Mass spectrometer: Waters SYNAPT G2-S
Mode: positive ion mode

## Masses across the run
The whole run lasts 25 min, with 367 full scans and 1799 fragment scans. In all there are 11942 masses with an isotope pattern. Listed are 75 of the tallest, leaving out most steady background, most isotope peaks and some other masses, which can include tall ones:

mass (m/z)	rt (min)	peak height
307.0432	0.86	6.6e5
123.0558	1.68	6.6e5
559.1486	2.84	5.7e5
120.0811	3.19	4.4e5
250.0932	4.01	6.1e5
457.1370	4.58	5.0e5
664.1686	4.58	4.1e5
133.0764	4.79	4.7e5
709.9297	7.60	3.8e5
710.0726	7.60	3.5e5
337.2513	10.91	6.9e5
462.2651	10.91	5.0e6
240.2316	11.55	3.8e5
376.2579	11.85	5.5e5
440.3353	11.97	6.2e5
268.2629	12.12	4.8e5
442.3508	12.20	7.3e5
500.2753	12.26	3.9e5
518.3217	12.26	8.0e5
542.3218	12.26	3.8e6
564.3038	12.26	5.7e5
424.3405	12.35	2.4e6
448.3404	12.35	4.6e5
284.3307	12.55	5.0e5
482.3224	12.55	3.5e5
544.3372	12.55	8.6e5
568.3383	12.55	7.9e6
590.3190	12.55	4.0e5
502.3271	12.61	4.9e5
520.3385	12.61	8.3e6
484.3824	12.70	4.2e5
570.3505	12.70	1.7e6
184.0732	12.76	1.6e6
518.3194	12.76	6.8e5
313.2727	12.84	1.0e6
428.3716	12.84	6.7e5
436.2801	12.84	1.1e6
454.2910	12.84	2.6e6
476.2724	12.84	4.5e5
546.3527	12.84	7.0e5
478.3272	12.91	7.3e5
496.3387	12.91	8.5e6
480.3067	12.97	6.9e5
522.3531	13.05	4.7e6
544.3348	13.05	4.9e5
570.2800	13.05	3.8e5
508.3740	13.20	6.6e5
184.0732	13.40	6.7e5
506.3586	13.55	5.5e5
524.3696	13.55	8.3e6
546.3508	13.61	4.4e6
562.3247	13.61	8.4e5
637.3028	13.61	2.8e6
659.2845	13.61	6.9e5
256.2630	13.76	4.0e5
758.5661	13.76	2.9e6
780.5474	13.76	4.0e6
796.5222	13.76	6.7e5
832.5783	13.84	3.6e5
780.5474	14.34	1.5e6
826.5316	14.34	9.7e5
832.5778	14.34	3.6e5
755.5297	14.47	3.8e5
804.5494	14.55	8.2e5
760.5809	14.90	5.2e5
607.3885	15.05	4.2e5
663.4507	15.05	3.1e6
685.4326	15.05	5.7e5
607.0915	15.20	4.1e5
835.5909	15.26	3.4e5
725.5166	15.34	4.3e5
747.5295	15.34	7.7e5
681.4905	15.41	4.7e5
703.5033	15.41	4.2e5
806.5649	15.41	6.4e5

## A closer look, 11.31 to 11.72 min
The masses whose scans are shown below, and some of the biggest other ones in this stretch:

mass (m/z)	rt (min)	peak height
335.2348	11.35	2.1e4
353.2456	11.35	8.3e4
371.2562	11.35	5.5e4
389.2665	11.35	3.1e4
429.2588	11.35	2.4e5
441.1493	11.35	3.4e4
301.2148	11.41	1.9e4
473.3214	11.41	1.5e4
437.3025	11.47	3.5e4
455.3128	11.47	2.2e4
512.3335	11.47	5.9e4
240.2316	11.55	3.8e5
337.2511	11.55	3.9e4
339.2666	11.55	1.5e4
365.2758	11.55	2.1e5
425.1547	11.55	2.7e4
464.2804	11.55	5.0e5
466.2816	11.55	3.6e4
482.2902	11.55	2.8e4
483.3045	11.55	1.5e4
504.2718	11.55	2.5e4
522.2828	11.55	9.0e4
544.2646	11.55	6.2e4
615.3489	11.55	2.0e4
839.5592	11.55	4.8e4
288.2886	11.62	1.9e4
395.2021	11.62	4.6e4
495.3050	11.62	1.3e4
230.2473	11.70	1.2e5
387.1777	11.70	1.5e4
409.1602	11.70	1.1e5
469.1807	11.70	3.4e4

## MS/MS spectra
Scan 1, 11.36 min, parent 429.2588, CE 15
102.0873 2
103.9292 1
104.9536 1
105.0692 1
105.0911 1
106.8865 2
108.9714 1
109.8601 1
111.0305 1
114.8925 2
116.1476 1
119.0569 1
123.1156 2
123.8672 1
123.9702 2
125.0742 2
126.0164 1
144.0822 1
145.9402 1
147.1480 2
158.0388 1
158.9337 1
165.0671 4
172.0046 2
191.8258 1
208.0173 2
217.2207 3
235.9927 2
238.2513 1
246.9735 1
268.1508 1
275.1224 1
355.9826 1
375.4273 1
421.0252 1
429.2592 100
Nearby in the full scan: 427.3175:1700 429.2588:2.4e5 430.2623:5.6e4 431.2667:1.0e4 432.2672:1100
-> Best ion formula, uncertain: C24H38NaO5+. A better scan would help confirm this.

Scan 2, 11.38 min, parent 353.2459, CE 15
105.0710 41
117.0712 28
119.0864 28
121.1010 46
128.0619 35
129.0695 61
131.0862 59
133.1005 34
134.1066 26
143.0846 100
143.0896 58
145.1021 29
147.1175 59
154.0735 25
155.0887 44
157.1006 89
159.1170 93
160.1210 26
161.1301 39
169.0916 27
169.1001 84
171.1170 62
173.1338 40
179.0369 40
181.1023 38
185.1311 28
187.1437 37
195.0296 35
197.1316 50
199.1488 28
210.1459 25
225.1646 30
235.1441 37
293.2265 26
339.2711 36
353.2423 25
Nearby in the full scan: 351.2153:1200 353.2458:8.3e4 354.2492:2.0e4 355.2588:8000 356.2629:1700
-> Best ion formula, uncertain: C24H33O2+. (p = 0.81).
Peak assignments: 105.0710: C8H9+; 117.0712: C9H9+; 119.0864: C9H11+; 121.1010: C9H13+; 128.0619: C10H8+•; 129.0695: C10H9+; 131.0862: C10H11+; 133.1005: C10H13+; 145.1021: C11H13+; 147.1175: C11H15+; 157.1006: C12H13+; 159.1170: C12H15+; 171.1170: C13H15+; 173.1338: C13H17+; 181.1023: C14H13+; 197.1316: C15H17+; 199.1488: C15H19+; 225.1646: C17H21+; 293.2265: C22H29+ (loss of C2H4O2)

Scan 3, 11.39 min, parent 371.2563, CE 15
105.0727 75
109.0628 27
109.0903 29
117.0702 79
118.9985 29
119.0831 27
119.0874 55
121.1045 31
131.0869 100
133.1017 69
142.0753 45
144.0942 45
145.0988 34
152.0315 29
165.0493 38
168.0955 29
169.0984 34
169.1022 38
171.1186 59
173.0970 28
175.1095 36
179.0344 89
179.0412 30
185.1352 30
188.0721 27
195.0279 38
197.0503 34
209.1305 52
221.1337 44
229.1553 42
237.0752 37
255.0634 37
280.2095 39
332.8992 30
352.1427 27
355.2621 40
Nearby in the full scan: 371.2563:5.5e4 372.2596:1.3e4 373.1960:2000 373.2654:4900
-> Best ion formula, uncertain: C24H35O3+. Some main peaks are unassigned, so the spectrum may be mixed.

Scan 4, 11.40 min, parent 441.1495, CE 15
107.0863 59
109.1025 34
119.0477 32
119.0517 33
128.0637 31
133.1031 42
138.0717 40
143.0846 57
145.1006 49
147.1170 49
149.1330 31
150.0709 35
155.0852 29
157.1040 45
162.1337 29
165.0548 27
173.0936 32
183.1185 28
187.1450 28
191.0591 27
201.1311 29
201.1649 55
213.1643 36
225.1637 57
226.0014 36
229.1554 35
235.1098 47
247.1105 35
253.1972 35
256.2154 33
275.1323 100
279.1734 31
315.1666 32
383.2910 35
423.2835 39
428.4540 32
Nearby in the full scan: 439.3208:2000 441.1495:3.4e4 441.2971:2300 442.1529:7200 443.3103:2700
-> Best ion formula, uncertain: C22H26NaO8+. A better scan would help confirm this. (p = 0.77).
Peak assignments: 107.0863: C8H11+; 109.1025: C8H13+; 119.0477: C6H8NaO+; 145.1006: C11H13+; 147.1170: C11H15+; 149.1330: C11H17+; 155.0852: C12H11+; 165.0548: C9H9O3+; 173.0936: C10H14NaO+; 183.1185: C14H15+; 201.1649: C15H21+; 213.1643: C16H21+; 225.1637: C17H21+; 229.1554: C14H22NaO+; 235.1098: C15H16NaO+; 247.1105: C16H16NaO+
Chance of each structure for C22H26O8 [M+Na]+: Euparotin acetate, C=C1C(=O)OC2C1C(OC(=O)C(C)=CC)CC1(CO1)C1C(OC(C)=O)C=C(C)C21O (11%); not listed (89%)

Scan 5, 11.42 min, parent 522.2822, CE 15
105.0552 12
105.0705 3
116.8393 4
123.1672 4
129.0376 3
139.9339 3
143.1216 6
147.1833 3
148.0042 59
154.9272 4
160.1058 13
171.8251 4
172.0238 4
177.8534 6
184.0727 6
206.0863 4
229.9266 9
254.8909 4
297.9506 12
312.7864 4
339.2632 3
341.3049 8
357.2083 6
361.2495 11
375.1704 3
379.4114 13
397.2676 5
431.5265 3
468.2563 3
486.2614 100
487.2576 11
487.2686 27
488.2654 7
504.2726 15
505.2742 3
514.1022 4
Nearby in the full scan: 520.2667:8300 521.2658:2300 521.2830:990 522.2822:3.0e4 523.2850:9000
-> Ion formula C26H45NNaO6S+; adduct and structure open.

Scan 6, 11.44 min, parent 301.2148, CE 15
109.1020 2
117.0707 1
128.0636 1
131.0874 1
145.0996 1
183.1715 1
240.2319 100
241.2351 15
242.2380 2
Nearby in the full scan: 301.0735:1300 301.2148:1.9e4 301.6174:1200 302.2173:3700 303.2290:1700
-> Ion formula C20H29O2+; adduct and structure open. A better scan would help confirm this. Some main peaks are unassigned, so the spectrum may be mixed.

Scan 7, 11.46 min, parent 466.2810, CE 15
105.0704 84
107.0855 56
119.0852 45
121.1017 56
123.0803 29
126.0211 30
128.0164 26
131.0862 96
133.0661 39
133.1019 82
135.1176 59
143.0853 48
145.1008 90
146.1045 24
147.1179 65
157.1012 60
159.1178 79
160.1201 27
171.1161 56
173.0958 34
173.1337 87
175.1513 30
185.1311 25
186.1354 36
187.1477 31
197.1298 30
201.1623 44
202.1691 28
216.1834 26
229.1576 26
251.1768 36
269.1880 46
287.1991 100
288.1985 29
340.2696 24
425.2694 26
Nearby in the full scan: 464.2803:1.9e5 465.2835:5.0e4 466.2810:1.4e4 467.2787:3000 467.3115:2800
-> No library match. No formula scored well. By mass alone: 173.1337 C13H17+, 159.1178 C12H15+, 157.1012 C12H13+, 147.1179 C11H15+, 135.1176 C10H15+, 133.1019 C10H13+, 131.0862 C10H11+, 121.1017 C9H13+, 107.0855 C8H11+, 105.0704 C8H9+.

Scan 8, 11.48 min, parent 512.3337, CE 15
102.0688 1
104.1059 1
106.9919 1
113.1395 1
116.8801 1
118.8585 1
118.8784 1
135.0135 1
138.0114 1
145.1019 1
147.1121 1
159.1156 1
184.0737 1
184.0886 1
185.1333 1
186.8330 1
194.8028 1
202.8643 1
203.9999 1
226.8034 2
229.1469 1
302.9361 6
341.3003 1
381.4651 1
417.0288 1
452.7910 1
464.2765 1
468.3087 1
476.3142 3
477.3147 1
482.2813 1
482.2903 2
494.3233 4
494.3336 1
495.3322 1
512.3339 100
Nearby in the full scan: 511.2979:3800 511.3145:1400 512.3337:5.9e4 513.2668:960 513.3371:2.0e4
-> Best ion formula, uncertain: C24H51NO8P+. The call may need more than this one scan.

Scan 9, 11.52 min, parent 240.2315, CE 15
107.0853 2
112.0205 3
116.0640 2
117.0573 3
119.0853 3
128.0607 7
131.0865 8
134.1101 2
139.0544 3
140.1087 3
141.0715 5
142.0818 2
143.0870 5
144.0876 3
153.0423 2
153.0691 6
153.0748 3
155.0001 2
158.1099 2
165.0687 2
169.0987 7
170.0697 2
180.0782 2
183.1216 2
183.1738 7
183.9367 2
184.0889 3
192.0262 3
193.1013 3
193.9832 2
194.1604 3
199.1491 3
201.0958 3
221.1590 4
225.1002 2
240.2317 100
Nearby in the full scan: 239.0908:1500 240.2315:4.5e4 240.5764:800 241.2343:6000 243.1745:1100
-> Ion formula C15H30NO+; adduct and structure open. A better scan would help confirm this.

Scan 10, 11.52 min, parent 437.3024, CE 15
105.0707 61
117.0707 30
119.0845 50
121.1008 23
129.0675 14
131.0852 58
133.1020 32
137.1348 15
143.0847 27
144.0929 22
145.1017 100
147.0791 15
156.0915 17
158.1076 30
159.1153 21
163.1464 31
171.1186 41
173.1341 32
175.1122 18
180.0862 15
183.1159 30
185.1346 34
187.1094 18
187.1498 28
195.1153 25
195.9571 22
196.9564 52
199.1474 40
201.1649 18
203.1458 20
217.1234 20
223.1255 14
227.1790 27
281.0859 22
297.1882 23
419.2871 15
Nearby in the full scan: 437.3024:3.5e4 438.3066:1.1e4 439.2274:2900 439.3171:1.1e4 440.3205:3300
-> Best ion formula, uncertain: C29H41O3+.

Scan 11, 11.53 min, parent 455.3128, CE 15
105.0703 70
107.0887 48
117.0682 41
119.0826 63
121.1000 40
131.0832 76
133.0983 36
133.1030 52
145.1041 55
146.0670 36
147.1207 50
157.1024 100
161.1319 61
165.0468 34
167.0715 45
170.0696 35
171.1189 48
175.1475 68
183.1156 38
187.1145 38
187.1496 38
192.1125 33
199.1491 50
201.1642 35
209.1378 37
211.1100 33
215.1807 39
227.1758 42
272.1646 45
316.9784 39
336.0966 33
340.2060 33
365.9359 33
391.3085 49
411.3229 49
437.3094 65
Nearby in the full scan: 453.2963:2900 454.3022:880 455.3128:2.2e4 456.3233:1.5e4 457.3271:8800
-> Best ion formula, uncertain: C29H43O4+. Some main peaks are unassigned, so the spectrum may be mixed.

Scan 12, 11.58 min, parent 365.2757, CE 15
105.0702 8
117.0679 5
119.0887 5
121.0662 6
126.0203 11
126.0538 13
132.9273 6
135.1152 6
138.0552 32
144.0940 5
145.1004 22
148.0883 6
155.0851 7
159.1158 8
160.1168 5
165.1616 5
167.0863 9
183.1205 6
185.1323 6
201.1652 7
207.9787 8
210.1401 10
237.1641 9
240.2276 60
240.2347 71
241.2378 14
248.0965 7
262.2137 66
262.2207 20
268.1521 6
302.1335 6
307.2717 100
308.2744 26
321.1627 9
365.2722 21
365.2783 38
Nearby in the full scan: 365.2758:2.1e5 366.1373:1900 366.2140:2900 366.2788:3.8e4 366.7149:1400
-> Lauramidopropyl betaine, CCCCCCCCCCCC(=O)NCCC[N+](C)(C)CC(=O)[O-] or a close isomer (C19H38N2O3, [M+Na]+). (p = 1.00).
Peak assignments: 105.0702: C8H9+; 121.0662: C8H9O+; 126.0538: C4H9NNaO2+; 138.0552: C7H8NO2+; 145.1004: C11H13+; 155.0851: C12H11+; 185.1323: C14H17+; 262.2137: C15H29NNaO+; 307.2717: C17H36N2NaO+ (loss of C2H2O2); 365.2783: C19H38N2NaO3+ (precursor)

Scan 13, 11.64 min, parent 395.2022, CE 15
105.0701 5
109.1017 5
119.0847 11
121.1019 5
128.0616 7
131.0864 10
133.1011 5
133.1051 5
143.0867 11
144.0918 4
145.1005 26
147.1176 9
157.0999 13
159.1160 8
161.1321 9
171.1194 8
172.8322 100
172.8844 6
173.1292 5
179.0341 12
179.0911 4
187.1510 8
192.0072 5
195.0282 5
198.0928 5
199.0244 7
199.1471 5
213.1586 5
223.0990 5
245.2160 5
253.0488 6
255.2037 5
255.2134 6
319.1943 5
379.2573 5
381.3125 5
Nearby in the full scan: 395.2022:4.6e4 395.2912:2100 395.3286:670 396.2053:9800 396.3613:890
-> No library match. No formula scored well. By mass alone: 147.1176 C11H15+, 143.0867 C11H11+, 131.0864 C10H11+, 105.0701 C8H9+.

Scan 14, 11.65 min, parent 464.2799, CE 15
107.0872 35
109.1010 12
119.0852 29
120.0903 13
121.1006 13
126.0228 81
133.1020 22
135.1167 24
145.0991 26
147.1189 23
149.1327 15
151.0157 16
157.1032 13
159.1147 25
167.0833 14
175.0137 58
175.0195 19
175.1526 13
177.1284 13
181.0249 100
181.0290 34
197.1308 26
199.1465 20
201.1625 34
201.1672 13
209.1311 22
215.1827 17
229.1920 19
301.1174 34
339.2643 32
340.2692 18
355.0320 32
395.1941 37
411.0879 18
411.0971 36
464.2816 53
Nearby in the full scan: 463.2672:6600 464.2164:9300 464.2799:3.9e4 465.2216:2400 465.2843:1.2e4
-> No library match. No formula scored well. By mass alone: 149.1327 C11H17+, 135.1167 C10H15+, 133.1020 C10H13+, 109.1010 C8H13+.

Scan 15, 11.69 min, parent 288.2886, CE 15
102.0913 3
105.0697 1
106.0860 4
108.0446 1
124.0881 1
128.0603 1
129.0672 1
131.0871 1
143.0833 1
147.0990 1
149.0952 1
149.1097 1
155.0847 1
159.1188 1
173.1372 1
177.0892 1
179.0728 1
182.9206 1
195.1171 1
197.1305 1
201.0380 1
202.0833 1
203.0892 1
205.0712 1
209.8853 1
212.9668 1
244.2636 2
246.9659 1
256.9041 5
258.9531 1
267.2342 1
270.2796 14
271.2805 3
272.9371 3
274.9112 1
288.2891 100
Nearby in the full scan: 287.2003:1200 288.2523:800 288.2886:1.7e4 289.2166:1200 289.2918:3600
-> Best ion formula, uncertain: C17H38NO2+. (p = 0.84).
Peak assignments: 102.0913: C5H12NO+; 106.0860: C4H12NO2+; 244.2636: C15H34NO+ (loss of C2H4O); 270.2796: C17H36NO+ (loss of H2O); 288.2891: C17H38NO2+ (precursor)
Chance of each structure for C17H34O2 [M+NH4]+: Methyl hexadecanoate, CCCCCCCCCCCCCCCC(=O)OC (28%); FA 17:0, CCCCCCCCCCCCCCCCC(=O)O (4%); not listed (68%)

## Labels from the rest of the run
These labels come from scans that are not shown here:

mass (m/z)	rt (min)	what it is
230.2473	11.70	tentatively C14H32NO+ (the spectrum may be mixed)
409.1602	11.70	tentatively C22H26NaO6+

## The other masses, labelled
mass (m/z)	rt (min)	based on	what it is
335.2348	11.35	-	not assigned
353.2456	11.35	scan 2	tentatively C24H33O2+
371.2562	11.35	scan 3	tentatively C24H35O3+ (the spectrum may be mixed)
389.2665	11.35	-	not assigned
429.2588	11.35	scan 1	tentatively C24H38NaO5+
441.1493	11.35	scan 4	tentatively C22H26NaO8+
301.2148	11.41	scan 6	probably C20H29O2+ (the spectrum may be mixed)
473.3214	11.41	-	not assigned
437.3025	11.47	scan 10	tentatively C29H41O3+
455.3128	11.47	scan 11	tentatively C29H43O4+ (the spectrum may be mixed)
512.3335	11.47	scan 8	tentatively C24H51NO8P+
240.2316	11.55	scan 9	probably C15H30NO+
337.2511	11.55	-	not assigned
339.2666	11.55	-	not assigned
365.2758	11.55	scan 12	Lauramidopropyl betaine or an isomer, C19H38N2O3 [M+Na]+, usually a lab contaminant
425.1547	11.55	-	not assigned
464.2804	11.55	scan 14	not assigned
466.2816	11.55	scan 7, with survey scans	probably an isotope peak of 464.2804
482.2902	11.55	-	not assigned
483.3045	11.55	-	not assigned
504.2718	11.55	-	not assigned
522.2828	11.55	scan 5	probably C26H45NNaO6S+
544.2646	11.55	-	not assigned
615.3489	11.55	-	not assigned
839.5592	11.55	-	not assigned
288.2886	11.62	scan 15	tentatively C17H38NO2+
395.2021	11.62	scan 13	not assigned
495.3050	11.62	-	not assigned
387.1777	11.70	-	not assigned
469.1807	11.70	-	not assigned